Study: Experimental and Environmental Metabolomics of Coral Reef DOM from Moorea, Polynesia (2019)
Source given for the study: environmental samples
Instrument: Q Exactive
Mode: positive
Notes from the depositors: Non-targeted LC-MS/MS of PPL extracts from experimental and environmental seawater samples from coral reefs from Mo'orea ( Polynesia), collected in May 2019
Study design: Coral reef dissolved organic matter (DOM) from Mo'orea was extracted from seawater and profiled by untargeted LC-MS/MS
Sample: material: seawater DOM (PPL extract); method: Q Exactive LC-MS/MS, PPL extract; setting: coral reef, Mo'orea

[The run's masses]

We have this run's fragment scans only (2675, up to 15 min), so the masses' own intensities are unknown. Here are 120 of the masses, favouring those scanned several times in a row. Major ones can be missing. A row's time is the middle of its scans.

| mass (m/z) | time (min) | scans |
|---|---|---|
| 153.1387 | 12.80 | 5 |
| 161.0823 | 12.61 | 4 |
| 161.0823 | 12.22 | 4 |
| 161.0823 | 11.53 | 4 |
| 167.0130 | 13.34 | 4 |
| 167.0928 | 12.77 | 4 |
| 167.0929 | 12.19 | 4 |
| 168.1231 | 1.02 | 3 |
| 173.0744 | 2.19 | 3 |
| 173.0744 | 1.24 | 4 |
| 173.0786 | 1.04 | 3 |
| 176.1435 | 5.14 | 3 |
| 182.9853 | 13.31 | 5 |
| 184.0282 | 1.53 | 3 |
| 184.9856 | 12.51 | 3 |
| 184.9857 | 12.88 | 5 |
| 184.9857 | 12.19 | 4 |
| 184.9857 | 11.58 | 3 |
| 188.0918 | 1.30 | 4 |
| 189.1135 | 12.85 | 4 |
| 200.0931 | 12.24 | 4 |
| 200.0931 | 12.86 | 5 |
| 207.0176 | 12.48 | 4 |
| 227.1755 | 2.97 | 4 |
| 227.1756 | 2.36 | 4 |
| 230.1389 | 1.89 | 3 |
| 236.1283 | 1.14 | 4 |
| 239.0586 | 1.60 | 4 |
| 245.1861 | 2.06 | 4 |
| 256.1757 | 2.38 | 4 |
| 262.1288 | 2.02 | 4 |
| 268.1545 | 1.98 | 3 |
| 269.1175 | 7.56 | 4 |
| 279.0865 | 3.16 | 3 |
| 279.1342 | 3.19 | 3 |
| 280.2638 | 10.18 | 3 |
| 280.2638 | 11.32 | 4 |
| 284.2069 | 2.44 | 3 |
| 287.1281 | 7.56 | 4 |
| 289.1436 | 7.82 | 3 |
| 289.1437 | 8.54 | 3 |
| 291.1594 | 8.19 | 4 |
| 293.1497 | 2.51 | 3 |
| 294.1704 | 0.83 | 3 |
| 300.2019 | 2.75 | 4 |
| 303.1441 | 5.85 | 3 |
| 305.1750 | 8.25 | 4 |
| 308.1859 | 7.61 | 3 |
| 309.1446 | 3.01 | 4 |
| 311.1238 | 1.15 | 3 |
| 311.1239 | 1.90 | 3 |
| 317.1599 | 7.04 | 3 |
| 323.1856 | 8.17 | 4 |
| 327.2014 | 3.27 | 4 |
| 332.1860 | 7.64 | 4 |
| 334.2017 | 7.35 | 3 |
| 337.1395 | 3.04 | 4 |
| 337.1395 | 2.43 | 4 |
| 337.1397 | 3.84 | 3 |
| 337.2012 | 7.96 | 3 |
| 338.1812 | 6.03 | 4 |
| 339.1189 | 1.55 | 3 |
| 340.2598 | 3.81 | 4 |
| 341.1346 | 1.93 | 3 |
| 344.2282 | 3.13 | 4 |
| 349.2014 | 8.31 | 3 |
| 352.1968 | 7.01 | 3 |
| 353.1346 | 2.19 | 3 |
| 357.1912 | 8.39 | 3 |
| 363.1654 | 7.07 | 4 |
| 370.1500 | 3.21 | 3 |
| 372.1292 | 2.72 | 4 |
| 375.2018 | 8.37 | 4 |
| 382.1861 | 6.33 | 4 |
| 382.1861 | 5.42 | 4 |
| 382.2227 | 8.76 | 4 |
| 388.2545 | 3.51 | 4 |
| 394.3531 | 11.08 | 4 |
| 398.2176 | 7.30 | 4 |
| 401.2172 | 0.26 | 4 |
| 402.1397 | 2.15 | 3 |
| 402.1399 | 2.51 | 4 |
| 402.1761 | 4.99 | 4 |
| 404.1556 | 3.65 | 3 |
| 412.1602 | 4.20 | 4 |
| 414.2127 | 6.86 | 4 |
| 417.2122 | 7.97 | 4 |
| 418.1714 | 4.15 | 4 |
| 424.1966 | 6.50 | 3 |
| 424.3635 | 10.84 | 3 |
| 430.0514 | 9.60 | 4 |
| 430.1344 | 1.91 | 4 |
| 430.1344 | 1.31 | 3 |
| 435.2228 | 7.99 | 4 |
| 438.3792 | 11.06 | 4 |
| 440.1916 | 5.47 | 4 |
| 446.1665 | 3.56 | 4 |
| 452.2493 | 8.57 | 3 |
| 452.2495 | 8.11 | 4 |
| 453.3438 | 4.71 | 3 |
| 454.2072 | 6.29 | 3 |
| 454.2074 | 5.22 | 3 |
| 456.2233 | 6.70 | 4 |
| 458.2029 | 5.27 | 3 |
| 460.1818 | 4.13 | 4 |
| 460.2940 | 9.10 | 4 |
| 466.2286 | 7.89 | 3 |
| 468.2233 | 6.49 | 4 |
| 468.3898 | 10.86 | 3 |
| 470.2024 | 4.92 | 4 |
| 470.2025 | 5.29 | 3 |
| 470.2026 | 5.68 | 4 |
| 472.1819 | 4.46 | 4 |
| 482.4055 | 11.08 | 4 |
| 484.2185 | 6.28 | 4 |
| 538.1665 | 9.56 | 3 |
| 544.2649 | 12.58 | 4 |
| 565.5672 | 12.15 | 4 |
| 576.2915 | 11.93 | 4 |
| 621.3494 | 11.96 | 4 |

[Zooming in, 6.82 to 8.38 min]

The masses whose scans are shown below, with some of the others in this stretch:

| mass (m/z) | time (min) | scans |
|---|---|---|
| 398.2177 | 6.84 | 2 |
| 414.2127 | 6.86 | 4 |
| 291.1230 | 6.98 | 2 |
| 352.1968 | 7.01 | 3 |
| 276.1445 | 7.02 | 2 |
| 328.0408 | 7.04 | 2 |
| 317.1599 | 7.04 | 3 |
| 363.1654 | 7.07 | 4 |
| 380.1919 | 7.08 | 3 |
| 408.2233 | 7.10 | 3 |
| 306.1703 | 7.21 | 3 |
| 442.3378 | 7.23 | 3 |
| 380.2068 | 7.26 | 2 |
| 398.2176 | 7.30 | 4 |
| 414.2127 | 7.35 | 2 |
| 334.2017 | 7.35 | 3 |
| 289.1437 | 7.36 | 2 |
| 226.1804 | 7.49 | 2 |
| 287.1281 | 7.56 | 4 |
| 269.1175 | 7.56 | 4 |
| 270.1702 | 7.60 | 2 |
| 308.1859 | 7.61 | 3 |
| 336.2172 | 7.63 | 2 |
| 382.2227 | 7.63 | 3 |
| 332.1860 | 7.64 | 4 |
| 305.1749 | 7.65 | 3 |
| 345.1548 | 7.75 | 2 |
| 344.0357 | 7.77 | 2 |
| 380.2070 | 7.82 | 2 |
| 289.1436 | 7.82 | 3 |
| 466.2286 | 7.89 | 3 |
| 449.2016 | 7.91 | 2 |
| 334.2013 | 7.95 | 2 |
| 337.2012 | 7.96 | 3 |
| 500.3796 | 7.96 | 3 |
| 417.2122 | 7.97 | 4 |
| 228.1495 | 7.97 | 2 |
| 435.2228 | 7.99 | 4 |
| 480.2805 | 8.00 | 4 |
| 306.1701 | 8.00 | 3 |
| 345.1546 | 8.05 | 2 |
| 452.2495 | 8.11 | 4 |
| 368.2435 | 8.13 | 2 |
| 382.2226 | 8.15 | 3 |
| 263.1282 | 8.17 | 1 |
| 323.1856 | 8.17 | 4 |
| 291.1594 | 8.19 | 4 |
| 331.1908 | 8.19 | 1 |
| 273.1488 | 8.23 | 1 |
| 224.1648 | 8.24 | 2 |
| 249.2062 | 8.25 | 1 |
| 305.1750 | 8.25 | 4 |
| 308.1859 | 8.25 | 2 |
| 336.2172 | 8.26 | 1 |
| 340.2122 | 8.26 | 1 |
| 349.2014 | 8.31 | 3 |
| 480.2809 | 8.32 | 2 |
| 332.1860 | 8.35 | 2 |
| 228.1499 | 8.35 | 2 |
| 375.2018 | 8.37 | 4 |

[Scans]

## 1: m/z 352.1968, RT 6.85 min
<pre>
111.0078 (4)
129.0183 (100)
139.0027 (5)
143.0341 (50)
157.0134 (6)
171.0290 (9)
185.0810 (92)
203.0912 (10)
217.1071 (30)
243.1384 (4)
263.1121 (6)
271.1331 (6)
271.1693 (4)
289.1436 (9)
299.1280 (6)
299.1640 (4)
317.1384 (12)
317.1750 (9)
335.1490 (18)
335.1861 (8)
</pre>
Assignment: C15H30NO8+; most likely C15H26O8 as [M+NH4]+. No structure assigned. Likely class: Carboxylic acids and derivatives. A better scan would help confirm this.
Peak assignments: 111.0078: C5H3O3+; 129.0183: C5H5O4+; 143.0341: C6H7O4+; 157.0134: C6H5O5+; 171.0290: C7H7O5+; 185.0810: C9H13O4+; 203.0912: C9H15O5+ (loss of C6H15NO3); 217.1071: C10H17O5+ (loss of C5H13NO3); 263.1121: C11H19O7+ (loss of C4H11NO)

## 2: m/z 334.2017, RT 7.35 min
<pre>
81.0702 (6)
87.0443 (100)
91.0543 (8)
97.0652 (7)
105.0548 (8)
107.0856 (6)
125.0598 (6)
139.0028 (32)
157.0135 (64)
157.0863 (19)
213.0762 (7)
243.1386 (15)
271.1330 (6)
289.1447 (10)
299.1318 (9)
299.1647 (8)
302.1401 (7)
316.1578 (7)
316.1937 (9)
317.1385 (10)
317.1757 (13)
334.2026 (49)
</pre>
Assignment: C19H28NO4+; most likely C19H24O4 as [M+NH4]+. No structure assigned.
Peak assignments: 81.0702: C6H9+; 87.0443: C4H7O2+; 91.0543: C7H7+; 97.0652: C6H9O+; 105.0548: C4H9O3+; 107.0856: C8H11+; 125.0598: C7H9O2+; 157.0863: C8H13O3+ (loss of C11H15NO); 243.1386: C16H19O2+ (loss of C3H9NO2); 271.1330: C17H19O3+; 289.1447: C17H21O4+ (loss of C2H7N); 299.1647: C19H23O3+ (loss of H2O + NH3); 317.1757: C19H25O4+ (loss of NH3); 334.2026: C19H28NO4+ precursor

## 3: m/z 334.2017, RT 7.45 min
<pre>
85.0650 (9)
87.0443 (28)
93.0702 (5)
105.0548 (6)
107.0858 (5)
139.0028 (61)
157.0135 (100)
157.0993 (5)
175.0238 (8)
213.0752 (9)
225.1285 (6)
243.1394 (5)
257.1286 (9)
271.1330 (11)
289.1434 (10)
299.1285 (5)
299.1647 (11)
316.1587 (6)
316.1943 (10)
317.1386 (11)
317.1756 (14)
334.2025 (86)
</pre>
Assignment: C19H28NO4+; most likely C19H24O4 as [M+NH4]+. No structure assigned.
Peak assignments: 85.0650: C5H9O+; 87.0443: C4H7O2+; 93.0702: C7H9+; 105.0548: C4H9O3+; 107.0858: C8H11+; 225.1285: C16H17O+; 271.1330: C17H19O3+; 289.1434: C17H21O4+ (loss of C2H7N); 299.1647: C19H23O3+ (loss of H2O + NH3); 317.1756: C19H25O4+ (loss of NH3); 334.2025: C19H28NO4+ precursor

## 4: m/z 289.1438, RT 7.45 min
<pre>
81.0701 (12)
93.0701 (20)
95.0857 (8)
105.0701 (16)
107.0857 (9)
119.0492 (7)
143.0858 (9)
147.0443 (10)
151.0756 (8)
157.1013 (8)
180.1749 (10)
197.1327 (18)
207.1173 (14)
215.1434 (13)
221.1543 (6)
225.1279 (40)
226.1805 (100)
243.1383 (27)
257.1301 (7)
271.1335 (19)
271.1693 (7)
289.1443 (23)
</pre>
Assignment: Composition C17H21O4+; not identified further.
Peak assignments: 81.0701: C6H9+; 93.0701: C7H9+ (loss of C10H12O4); 95.0857: C7H11+ (loss of C10H10O4); 105.0701: C8H9+ (loss of C9H12O4); 107.0857: C8H11+ (loss of C9H10O4); 119.0492: C8H7O+ (loss of C9H14O3); 143.0858: C11H11+ (loss of C6H10O4); 147.0443: C9H7O2+ (loss of C8H14O2); 151.0756: C9H11O2+ (loss of C8H10O2); 157.1013: C12H13+ (loss of C5H8O4); 197.1327: C15H17+ (loss of C2H4O4); 207.1173: C16H15+; 215.1434: C15H19O+ (loss of C2H2O3); 225.1279: C16H17O+ (loss of CH2O2 + H2O); 243.1383: C16H19O2+ (loss of CH2O2); 271.1335: C17H19O3+ (loss of H2O); 289.1443: C17H21O4+ precursor

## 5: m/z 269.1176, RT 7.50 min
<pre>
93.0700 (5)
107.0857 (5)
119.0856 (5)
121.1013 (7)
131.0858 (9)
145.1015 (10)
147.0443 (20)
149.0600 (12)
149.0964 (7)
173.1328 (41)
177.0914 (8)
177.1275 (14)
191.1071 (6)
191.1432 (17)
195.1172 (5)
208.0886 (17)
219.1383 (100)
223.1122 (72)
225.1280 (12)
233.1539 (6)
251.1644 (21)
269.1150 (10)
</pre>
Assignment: Composition C17H17O3+; not identified further.

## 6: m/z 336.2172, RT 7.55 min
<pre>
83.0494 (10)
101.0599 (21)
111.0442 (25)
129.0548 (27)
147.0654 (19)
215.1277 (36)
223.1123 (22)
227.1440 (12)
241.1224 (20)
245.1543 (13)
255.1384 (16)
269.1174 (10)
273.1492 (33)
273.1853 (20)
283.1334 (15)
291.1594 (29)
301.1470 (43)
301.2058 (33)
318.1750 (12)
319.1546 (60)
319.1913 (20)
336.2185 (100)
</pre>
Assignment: C19H30NO4+; most likely C19H26O4 as [M+NH4]+. No structure assigned.
Peak assignments: 83.0494: C5H7O+; 101.0599: C5H9O2+; 111.0442: C6H7O2+; 129.0548: C6H9O3+; 147.0654: C6H11O4+ (loss of C13H19N); 215.1277: C11H19O4+ (loss of C8H11N); 223.1123: C16H15O+; 227.1440: C16H19O+; 241.1224: C16H17O2+; 245.1543: C16H21O2+ (loss of C3H9NO2); 255.1384: C17H19O2+; 273.1492: C17H21O3+; 273.1853: C18H25O2+ (loss of CH5NO2); 291.1594: C17H23O4+ (loss of C2H7N); 319.1913: C19H27O4+ (loss of NH3); 336.2185: C19H30NO4+ precursor

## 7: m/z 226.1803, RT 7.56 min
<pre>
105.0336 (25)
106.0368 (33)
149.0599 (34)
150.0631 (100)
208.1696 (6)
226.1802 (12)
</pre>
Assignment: Composition C13H24NO2+; not identified further. A better scan would help confirm this. Much of the strong signal is not assigned to this ion.

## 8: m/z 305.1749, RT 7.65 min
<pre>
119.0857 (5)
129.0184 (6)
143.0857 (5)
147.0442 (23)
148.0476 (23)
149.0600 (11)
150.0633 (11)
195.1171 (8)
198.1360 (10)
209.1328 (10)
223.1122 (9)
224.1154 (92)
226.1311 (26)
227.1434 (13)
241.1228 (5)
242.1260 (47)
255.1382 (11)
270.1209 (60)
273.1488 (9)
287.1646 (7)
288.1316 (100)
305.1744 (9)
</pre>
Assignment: Composition C18H25O4+; not identified further. A better scan would help confirm this. Much of the strong signal is not assigned to this ion.

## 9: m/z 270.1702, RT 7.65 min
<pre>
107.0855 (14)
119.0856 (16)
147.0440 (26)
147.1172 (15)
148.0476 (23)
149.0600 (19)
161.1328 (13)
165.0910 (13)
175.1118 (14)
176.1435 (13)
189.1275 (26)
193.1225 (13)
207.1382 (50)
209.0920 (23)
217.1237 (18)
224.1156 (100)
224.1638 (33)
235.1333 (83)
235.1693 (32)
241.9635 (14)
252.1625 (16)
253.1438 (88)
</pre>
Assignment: C14H24NO4+; most likely C14H20O4 as [M+NH4]+. No structure assigned.
Peak assignments: 107.0855: C8H11+ (loss of C6H13NO4); 119.0856: C9H11+ (loss of C5H13NO4); 147.0440: C9H7O2+; 147.1172: C11H15+ (loss of C3H9NO4); 161.1328: C12H17+ (loss of C2H7NO4); 165.0910: C10H13O2+ (loss of C4H11NO2); 175.1118: C12H15O+; 176.1435: C12H18N+ (loss of C2H6O4); 189.1275: C13H17O+; 193.1225: C12H17O2+ (loss of C2H7NO2); 207.1382: C13H19O2+ (loss of CH5NO2); 235.1333: C14H19O3+ (loss of H2O + NH3); 253.1438: C14H21O4+ (loss of NH3)

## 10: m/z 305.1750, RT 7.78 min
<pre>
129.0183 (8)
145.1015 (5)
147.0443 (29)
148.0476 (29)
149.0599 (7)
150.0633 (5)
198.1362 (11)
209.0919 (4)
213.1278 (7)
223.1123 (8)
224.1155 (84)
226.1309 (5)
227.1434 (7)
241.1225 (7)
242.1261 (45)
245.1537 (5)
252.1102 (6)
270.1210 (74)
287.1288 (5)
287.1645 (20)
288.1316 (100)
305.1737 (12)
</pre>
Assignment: Composition C18H25O4+; not identified further. A better scan would help confirm this. Much of the strong signal is not assigned to this ion.

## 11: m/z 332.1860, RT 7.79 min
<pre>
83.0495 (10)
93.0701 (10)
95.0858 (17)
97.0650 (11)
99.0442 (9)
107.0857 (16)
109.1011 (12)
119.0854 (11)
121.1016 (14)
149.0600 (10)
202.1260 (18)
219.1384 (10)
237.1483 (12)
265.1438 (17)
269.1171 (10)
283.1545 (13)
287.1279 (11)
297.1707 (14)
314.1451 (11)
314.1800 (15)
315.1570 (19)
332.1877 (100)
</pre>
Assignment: Composition C19H26NO4+; not identified further.
Peak assignments: 83.0495: C5H7O+; 93.0701: C7H9+; 95.0858: C7H11+; 97.0650: C6H9O+; 99.0442: C5H7O2+; 107.0857: C8H11+; 109.1011: C8H13+; 119.0854: C9H11+; 121.1016: C9H13+; 149.0600: C9H9O2+ (loss of C10H17NO2); 219.1384: C14H19O2+ (loss of C5H7NO2); 237.1483: C14H21O3+ (loss of C5H5NO); 265.1438: C15H21O4+ (loss of C4H5N); 269.1171: C17H17O3+; 287.1279: C17H19O4+ (loss of C2H7N); 332.1877: C19H26NO4+ precursor

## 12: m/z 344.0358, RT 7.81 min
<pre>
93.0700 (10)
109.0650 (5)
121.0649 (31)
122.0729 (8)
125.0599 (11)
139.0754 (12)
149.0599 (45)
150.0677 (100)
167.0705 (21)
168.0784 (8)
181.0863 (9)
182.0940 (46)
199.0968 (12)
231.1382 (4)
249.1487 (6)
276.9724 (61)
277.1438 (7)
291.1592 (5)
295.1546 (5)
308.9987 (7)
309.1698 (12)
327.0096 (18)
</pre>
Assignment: Ranked ion formulas (unconfirmed): C14H15ClNO5S+ 0.39. Neutral losses: NH3 to 327.0096. Low-mass fragments fit 125.0599 C7H9O2+, 121.0649 C8H9O+, 109.0650 C7H9O+, 93.0700 C7H9+.

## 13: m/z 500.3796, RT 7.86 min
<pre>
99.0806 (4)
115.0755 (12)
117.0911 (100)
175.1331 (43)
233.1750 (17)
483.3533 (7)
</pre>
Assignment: Likely PPG (8), CC(O)COC(C)COC(C)COC(C)COC(C)COC(C)COC(C)COC(C)CO (C24H50O9, [M+NH4]+). Likely class: Organooxygen compounds.
Peak assignments: 99.0806: C6H11O+; 115.0755: C6H11O2+; 117.0911: C6H13O2+; 175.1331: C9H19O3+; 233.1750: C12H25O4+; 483.3533: C24H51O9+ (loss of NH3)
Chance of each structure for C24H50O9 [M+NH4]+: PPG (8), CC(O)COC(C)COC(C)COC(C)COC(C)COC(C)COC(C)COC(C)CO 77%; OCCCOCCCOCCCOCCCOCCCOCCCOCCCOCCCO 5%; CC(O)COC(C)COC(C)COC(C)COCC(C)OCC(C)OCC(C)OCC(C)O 4%; other 14%

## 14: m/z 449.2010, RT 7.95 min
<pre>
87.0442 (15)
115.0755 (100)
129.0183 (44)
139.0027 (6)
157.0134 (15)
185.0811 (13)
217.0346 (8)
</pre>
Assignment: C20H33O11+; most likely C20H32O11 as [M+H]+. No structure assigned.
Peak assignments: 87.0442: C4H7O2+; 115.0755: C6H11O2+; 129.0183: C5H5O4+; 157.0134: C6H5O5+; 185.0811: C9H13O4+; 217.0346: C8H9O7+

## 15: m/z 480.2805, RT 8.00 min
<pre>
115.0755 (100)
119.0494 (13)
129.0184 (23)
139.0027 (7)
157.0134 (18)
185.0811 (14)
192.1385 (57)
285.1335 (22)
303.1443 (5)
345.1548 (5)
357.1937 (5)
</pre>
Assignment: Best ion formula, uncertain: C22H42NO10+. A better scan would help confirm this.
Peak assignments: 115.0755: C6H11O2+; 119.0494: C8H7O+; 129.0184: C5H5O4+; 157.0134: C6H5O5+; 185.0811: C9H13O4+; 192.1385: C12H18NO+; 303.1443: C14H23O7+ (loss of C8H19NO3)

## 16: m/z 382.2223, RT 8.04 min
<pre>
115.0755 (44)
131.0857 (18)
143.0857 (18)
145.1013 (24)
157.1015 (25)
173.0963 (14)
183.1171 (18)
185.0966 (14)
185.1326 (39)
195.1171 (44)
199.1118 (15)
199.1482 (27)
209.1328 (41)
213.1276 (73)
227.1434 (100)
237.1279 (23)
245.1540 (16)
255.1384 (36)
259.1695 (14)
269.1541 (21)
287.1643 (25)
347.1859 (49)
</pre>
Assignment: C20H32NO6+; most likely C20H28O6 as [M+NH4]+. No structure assigned.
Peak assignments: 115.0755: C6H11O2+; 131.0857: C10H11+; 143.0857: C11H11+; 145.1013: C11H13+; 157.1015: C12H13+; 173.0963: C12H13O+; 183.1171: C14H15+; 185.0966: C13H13O+; 185.1326: C14H17+ (loss of C6H15NO6); 195.1171: C15H15+; 199.1118: C14H15O+; 199.1482: C15H19+ (loss of C5H13NO6); 209.1328: C16H17+; 237.1279: C17H17O+; 245.1540: C16H21O2+ (loss of C4H11NO4); 255.1384: C17H19O2+; 259.1695: C17H23O2+ (loss of C3H9NO4); 269.1541: C18H21O2+; 287.1643: C18H23O3+; 347.1859: C20H27O5+ (loss of H2O + NH3)

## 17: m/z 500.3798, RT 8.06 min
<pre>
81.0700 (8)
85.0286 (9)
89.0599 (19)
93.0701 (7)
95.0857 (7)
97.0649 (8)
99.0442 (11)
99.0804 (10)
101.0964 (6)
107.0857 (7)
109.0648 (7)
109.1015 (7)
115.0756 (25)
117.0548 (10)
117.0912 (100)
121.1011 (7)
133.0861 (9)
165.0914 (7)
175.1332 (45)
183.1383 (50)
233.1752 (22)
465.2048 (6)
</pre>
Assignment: Tentatively PPG (8), CC(O)COC(C)COC(C)COC(C)COC(C)COC(C)COC(C)COC(C)CO or a related isomer (C24H50O9, [M+NH4]+). Likely class: Organooxygen compounds. A better scan would help confirm this.
Peak assignments: 81.0700: C6H9+; 85.0286: C4H5O2+; 89.0599: C4H9O2+; 93.0701: C7H9+; 95.0857: C7H11+; 97.0649: C6H9O+; 99.0442: C5H7O2+; 99.0804: C6H11O+; 101.0964: C6H13O+; 107.0857: C8H11+; 109.0648: C7H9O+; 109.1015: C8H13+; 115.0756: C6H11O2+; 117.0548: C5H9O3+; 117.0912: C6H13O2+; 121.1011: C9H13+; 133.0861: C6H13O3+; 165.0914: C10H13O2+; 175.1332: C9H19O3+; 183.1383: C11H19O2+; 233.1752: C12H25O4+
Chance of each structure for C24H50O9 [M+NH4]+: PPG (8), CC(O)COC(C)COC(C)COC(C)COC(C)COC(C)COC(C)COC(C)CO 17%; OCCCOCCCOCCCOCCCOCCCOCCCOCCCOCCCO 4%; other 79%

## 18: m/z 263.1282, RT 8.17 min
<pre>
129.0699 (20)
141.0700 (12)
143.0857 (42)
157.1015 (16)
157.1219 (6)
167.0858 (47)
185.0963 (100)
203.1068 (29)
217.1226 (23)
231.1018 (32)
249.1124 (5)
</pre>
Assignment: Composition C15H19O4+; not identified further.
Peak assignments: 129.0699: C10H9+ (loss of C5H10O4); 141.0700: C11H9+ (loss of C4H10O4); 143.0857: C11H11+ (loss of C4H8O4); 157.1015: C12H13+ (loss of C3H6O4); 167.0858: C13H11+; 185.0963: C13H13O+ (loss of C2H6O3); 203.1068: C13H15O2+ (loss of C2H4O2); 217.1226: C14H17O2+ (loss of CH2O2); 231.1018: C14H15O3+ (loss of CH4O); 249.1124: C14H17O4+ (loss of CH2)

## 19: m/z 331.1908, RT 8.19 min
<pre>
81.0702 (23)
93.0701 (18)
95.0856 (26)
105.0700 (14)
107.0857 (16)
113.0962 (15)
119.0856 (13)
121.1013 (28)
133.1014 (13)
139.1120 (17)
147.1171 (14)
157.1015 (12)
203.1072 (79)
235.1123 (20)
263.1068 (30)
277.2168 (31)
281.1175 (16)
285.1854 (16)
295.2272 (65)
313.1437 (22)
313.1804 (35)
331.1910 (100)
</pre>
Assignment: Composition C20H27O4+; not identified further.
Peak assignments: 81.0702: C6H9+; 93.0701: C7H9+; 95.0856: C7H11+; 105.0700: C8H9+; 107.0857: C8H11+; 113.0962: C7H13O+; 119.0856: C9H11+; 121.1013: C9H13+; 133.1014: C10H13+ (loss of C10H14O4); 139.1120: C9H15O+ (loss of C11H12O3); 147.1171: C11H15+ (loss of C9H12O4); 157.1015: C12H13+ (loss of C8H14O4); 203.1072: C13H15O2+ (loss of C7H12O2); 235.1123: C17H15O+; 285.1854: C19H25O2+ (loss of CH2O2); 313.1804: C20H25O3+ (loss of H2O); 331.1910: C20H27O4+ precursor

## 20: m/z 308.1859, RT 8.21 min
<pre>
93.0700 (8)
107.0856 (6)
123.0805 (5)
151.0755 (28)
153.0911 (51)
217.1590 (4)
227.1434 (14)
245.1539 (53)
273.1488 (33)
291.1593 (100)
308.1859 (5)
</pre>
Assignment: C17H26NO4+; most likely C17H22O4 as [M+NH4]+. No structure assigned.
Peak assignments: 93.0700: C7H9+; 107.0856: C8H11+; 123.0805: C8H11O+ (loss of C9H15NO3); 151.0755: C9H11O2+ (loss of C8H15NO2); 153.0911: C9H13O2+ (loss of C8H13NO2); 217.1590: C15H21O+ (loss of C2H5NO3); 227.1434: C16H19O+; 245.1539: C16H21O2+ (loss of CH5NO2); 273.1488: C17H21O3+ (loss of H2O + NH3); 291.1593: C17H23O4+ (loss of NH3); 308.1859: C17H26NO4+ precursor

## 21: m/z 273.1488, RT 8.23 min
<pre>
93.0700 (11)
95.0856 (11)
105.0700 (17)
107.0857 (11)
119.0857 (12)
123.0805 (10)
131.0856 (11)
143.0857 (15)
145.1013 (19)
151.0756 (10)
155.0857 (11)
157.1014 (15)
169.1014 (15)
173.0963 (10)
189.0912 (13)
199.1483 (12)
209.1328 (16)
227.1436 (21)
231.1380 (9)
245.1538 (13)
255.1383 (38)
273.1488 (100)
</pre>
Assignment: Composition C17H21O3+; not identified further.
Peak assignments: 93.0700: C7H9+ (loss of C10H12O3); 95.0856: C7H11+ (loss of C10H10O3); 105.0700: C8H9+ (loss of C9H12O3); 107.0857: C8H11+ (loss of C9H10O3); 119.0857: C9H11+ (loss of C8H10O3); 123.0805: C8H11O+ (loss of C9H10O2); 131.0856: C10H11+ (loss of C7H10O3); 143.0857: C11H11+ (loss of C6H10O3); 145.1013: C11H13+ (loss of C6H8O3); 151.0756: C9H11O2+ (loss of C8H10O); 155.0857: C12H11+ (loss of C5H10O3); 157.1014: C12H13+ (loss of C5H8O3); 169.1014: C13H13+ (loss of C4H8O3); 173.0963: C12H13O+ (loss of C5H8O2); 189.0912: C12H13O2+ (loss of C5H8O); 199.1483: C15H19+ (loss of C2H2O3); 209.1328: C16H17+ (loss of CH2O2 + H2O); 227.1436: C16H19O+ (loss of CH2O2); 231.1380: C15H19O2+ (loss of C2H2O); 245.1538: C16H21O2+ (loss of CO); 255.1383: C17H19O2+ (loss of H2O); 273.1488: C17H21O3+ precursor

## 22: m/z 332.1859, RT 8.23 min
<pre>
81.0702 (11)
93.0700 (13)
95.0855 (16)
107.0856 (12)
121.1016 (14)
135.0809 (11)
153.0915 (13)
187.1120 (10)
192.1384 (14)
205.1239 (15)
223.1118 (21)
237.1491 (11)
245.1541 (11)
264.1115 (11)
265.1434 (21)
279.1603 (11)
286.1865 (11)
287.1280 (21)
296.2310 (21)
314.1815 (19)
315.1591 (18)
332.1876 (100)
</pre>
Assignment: Composition C19H26NO4+; not identified further.
Peak assignments: 81.0702: C6H9+; 93.0700: C7H9+; 95.0855: C7H11+; 107.0856: C8H11+; 121.1016: C9H13+; 135.0809: C9H11O+ (loss of C10H15NO3); 153.0915: C9H13O2+ (loss of C10H13NO2); 187.1120: C13H15O+ (loss of C6H11NO3); 192.1384: C12H18NO+ (loss of C7H8O3); 223.1118: C16H15O+; 237.1491: C14H21O3+ (loss of C5H5NO); 245.1541: C16H21O2+ (loss of C3H5NO2); 265.1434: C15H21O4+ (loss of C4H5N); 279.1603: C16H23O4+ (loss of C3H3N); 287.1280: C17H19O4+ (loss of C2H7N); 315.1591: C19H23O4+ (loss of NH3); 332.1876: C19H26NO4+ precursor

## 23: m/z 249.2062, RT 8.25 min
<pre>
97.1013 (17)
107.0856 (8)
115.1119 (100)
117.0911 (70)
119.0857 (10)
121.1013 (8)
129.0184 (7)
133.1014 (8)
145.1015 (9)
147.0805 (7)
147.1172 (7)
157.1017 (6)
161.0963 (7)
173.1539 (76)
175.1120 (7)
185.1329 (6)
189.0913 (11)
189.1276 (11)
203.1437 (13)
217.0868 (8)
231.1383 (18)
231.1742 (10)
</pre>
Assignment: C13H29O4+; most likely C13H28O4 as [M+H]+. No structure assigned.
Peak assignments: 97.1013: C7H13+; 107.0856: C8H11+; 115.1119: C7H15O+ (loss of C6H14O3); 117.0911: C6H13O2+ (loss of C7H16O2); 119.0857: C9H11+; 121.1013: C9H13+; 133.1014: C10H13+; 147.1172: C11H15+; 173.1539: C10H21O2+ (loss of C3H8O2)

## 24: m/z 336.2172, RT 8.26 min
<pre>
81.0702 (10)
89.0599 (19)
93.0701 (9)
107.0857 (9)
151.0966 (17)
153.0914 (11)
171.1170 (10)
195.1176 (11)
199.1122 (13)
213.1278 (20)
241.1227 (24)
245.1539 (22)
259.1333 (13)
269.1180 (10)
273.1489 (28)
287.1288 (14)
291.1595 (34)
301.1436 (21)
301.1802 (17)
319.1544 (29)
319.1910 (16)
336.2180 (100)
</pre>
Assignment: C19H30NO4+; most likely C19H26O4 as [M+NH4]+. No structure assigned.
Peak assignments: 81.0702: C6H9+; 93.0701: C7H9+; 107.0857: C8H11+; 151.0966: C6H15O4+ (loss of C13H15N); 153.0914: C9H13O2+ (loss of C10H17NO2); 171.1170: C13H15+ (loss of C6H15NO4); 241.1227: C16H17O2+; 245.1539: C16H21O2+ (loss of C3H9NO2); 259.1333: C16H19O3+; 273.1489: C17H21O3+; 291.1595: C17H23O4+ (loss of C2H7N); 301.1802: C19H25O3+ (loss of H2O + NH3); 319.1910: C19H27O4+ (loss of NH3); 336.2180: C19H30NO4+ precursor

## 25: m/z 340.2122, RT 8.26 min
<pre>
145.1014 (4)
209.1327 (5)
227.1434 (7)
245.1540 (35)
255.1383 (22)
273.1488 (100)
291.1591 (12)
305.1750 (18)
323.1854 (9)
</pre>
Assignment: Composition C18H30NO5+; not identified further.
Peak assignments: 145.1014: C11H13+ (loss of C7H17NO5); 209.1327: C16H17+; 227.1434: C16H19O+; 245.1540: C16H21O2+; 255.1383: C17H19O2+; 273.1488: C17H21O3+; 291.1591: C17H23O4+; 305.1750: C18H25O4+ (loss of H2O + NH3); 323.1854: C18H27O5+ (loss of NH3)

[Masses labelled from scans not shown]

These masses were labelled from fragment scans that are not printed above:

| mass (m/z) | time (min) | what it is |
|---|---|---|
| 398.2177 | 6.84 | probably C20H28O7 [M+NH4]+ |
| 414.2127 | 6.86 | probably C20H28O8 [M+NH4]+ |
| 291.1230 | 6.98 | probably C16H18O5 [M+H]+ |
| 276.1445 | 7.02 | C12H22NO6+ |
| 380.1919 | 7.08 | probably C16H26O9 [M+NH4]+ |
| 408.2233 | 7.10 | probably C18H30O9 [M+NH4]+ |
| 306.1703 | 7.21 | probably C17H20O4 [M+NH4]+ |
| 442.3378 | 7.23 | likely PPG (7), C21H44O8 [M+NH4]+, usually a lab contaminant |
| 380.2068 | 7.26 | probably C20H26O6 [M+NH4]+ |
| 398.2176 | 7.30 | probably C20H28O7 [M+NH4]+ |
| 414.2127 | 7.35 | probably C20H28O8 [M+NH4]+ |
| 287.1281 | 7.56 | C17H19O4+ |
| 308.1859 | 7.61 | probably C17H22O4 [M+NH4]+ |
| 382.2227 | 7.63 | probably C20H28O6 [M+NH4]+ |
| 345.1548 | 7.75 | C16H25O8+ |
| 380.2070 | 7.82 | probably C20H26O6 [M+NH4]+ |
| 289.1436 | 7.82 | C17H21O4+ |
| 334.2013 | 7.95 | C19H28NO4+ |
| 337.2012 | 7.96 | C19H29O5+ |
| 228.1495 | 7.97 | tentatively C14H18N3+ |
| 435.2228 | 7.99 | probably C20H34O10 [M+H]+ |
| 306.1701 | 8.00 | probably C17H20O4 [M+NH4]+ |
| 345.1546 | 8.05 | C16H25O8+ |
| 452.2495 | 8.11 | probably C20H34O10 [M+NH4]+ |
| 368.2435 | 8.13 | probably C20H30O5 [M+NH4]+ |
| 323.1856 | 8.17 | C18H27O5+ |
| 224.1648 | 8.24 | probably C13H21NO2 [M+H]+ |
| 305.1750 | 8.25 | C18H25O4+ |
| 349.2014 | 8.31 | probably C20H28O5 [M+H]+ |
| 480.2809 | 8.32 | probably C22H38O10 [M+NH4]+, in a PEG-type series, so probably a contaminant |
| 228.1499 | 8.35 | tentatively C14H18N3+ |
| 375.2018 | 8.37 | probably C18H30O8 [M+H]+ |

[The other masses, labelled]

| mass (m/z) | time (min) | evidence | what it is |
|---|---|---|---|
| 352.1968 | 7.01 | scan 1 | probably C15H26O8 [M+NH4]+ |
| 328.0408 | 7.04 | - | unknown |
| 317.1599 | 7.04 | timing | probably [M+H-H2O]+ of the molecule that gives 352.1968 (C15H26O8) |
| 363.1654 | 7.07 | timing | probably [M+H]+ of the molecule that gives 380.1919 (C16H26O9) |
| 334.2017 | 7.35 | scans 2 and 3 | probably C19H24O4 [M+NH4]+ |
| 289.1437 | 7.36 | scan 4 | C17H21O4+ |
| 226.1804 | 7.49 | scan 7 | probably C13H24NO2+ (the spectrum may be mixed) |
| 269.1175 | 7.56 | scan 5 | probably C17H17O3+ |
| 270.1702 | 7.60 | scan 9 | probably C14H20O4 [M+NH4]+ |
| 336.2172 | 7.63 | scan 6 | probably C19H26O4 [M+NH4]+ |
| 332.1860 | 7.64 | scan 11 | C19H26NO4+ |
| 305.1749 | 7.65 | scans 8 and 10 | probably C18H25O4+ (the spectrum may be mixed) |
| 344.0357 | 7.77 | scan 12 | unknown |
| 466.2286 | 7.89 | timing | probably [M+NH4]+ of the molecule that gives 449.2016 (C20H32O11) |
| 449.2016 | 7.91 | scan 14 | probably C20H32O11 [M+H]+ |
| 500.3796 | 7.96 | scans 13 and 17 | likely PPG (8), C24H50O9 [M+NH4]+, usually a lab contaminant |
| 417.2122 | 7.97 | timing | probably [M+H-H2O]+ of the molecule that gives 435.2228 (C20H34O10) |
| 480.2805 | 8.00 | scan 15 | tentatively C22H42NO10+ |
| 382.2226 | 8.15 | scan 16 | probably C20H28O6 [M+NH4]+ |
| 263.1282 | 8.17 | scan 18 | C15H19O4+ |
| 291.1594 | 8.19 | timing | probably [M+H]+ of the molecule that gives 308.1859 (C17H22O4) |
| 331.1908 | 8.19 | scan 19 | C20H27O4+ |
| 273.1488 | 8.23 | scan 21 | C17H21O3+ |
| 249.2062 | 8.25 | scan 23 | probably C13H28O4 [M+H]+ |
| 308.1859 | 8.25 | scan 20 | probably C17H22O4 [M+NH4]+ |
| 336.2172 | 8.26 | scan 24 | probably C19H26O4 [M+NH4]+ |
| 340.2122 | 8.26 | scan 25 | C18H30NO5+ |
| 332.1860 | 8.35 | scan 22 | C19H26NO4+ |

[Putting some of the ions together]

- At 7.01 min, 2 masses probably come from one molecule, C15H26O8: 352.1968 [M+NH4]+ and 317.1599 [M+H-H2O]+.
- At 7.08 min, 2 masses probably come from one molecule, C16H26O9: 380.1919 [M+NH4]+ and 363.1654 [M+H]+.
- At 7.91 min, 2 masses probably come from one molecule, C20H32O11: 449.2016 [M+H]+ and 466.2286 [M+NH4]+.
- At 7.99 min, 2 masses probably come from one molecule, C20H34O10: 435.2228 [M+H]+ and 417.2122 [M+H-H2O]+.
- At 8.25 min, 2 masses probably come from one molecule, C17H22O4: 308.1859 [M+NH4]+ and 291.1594 [M+H]+.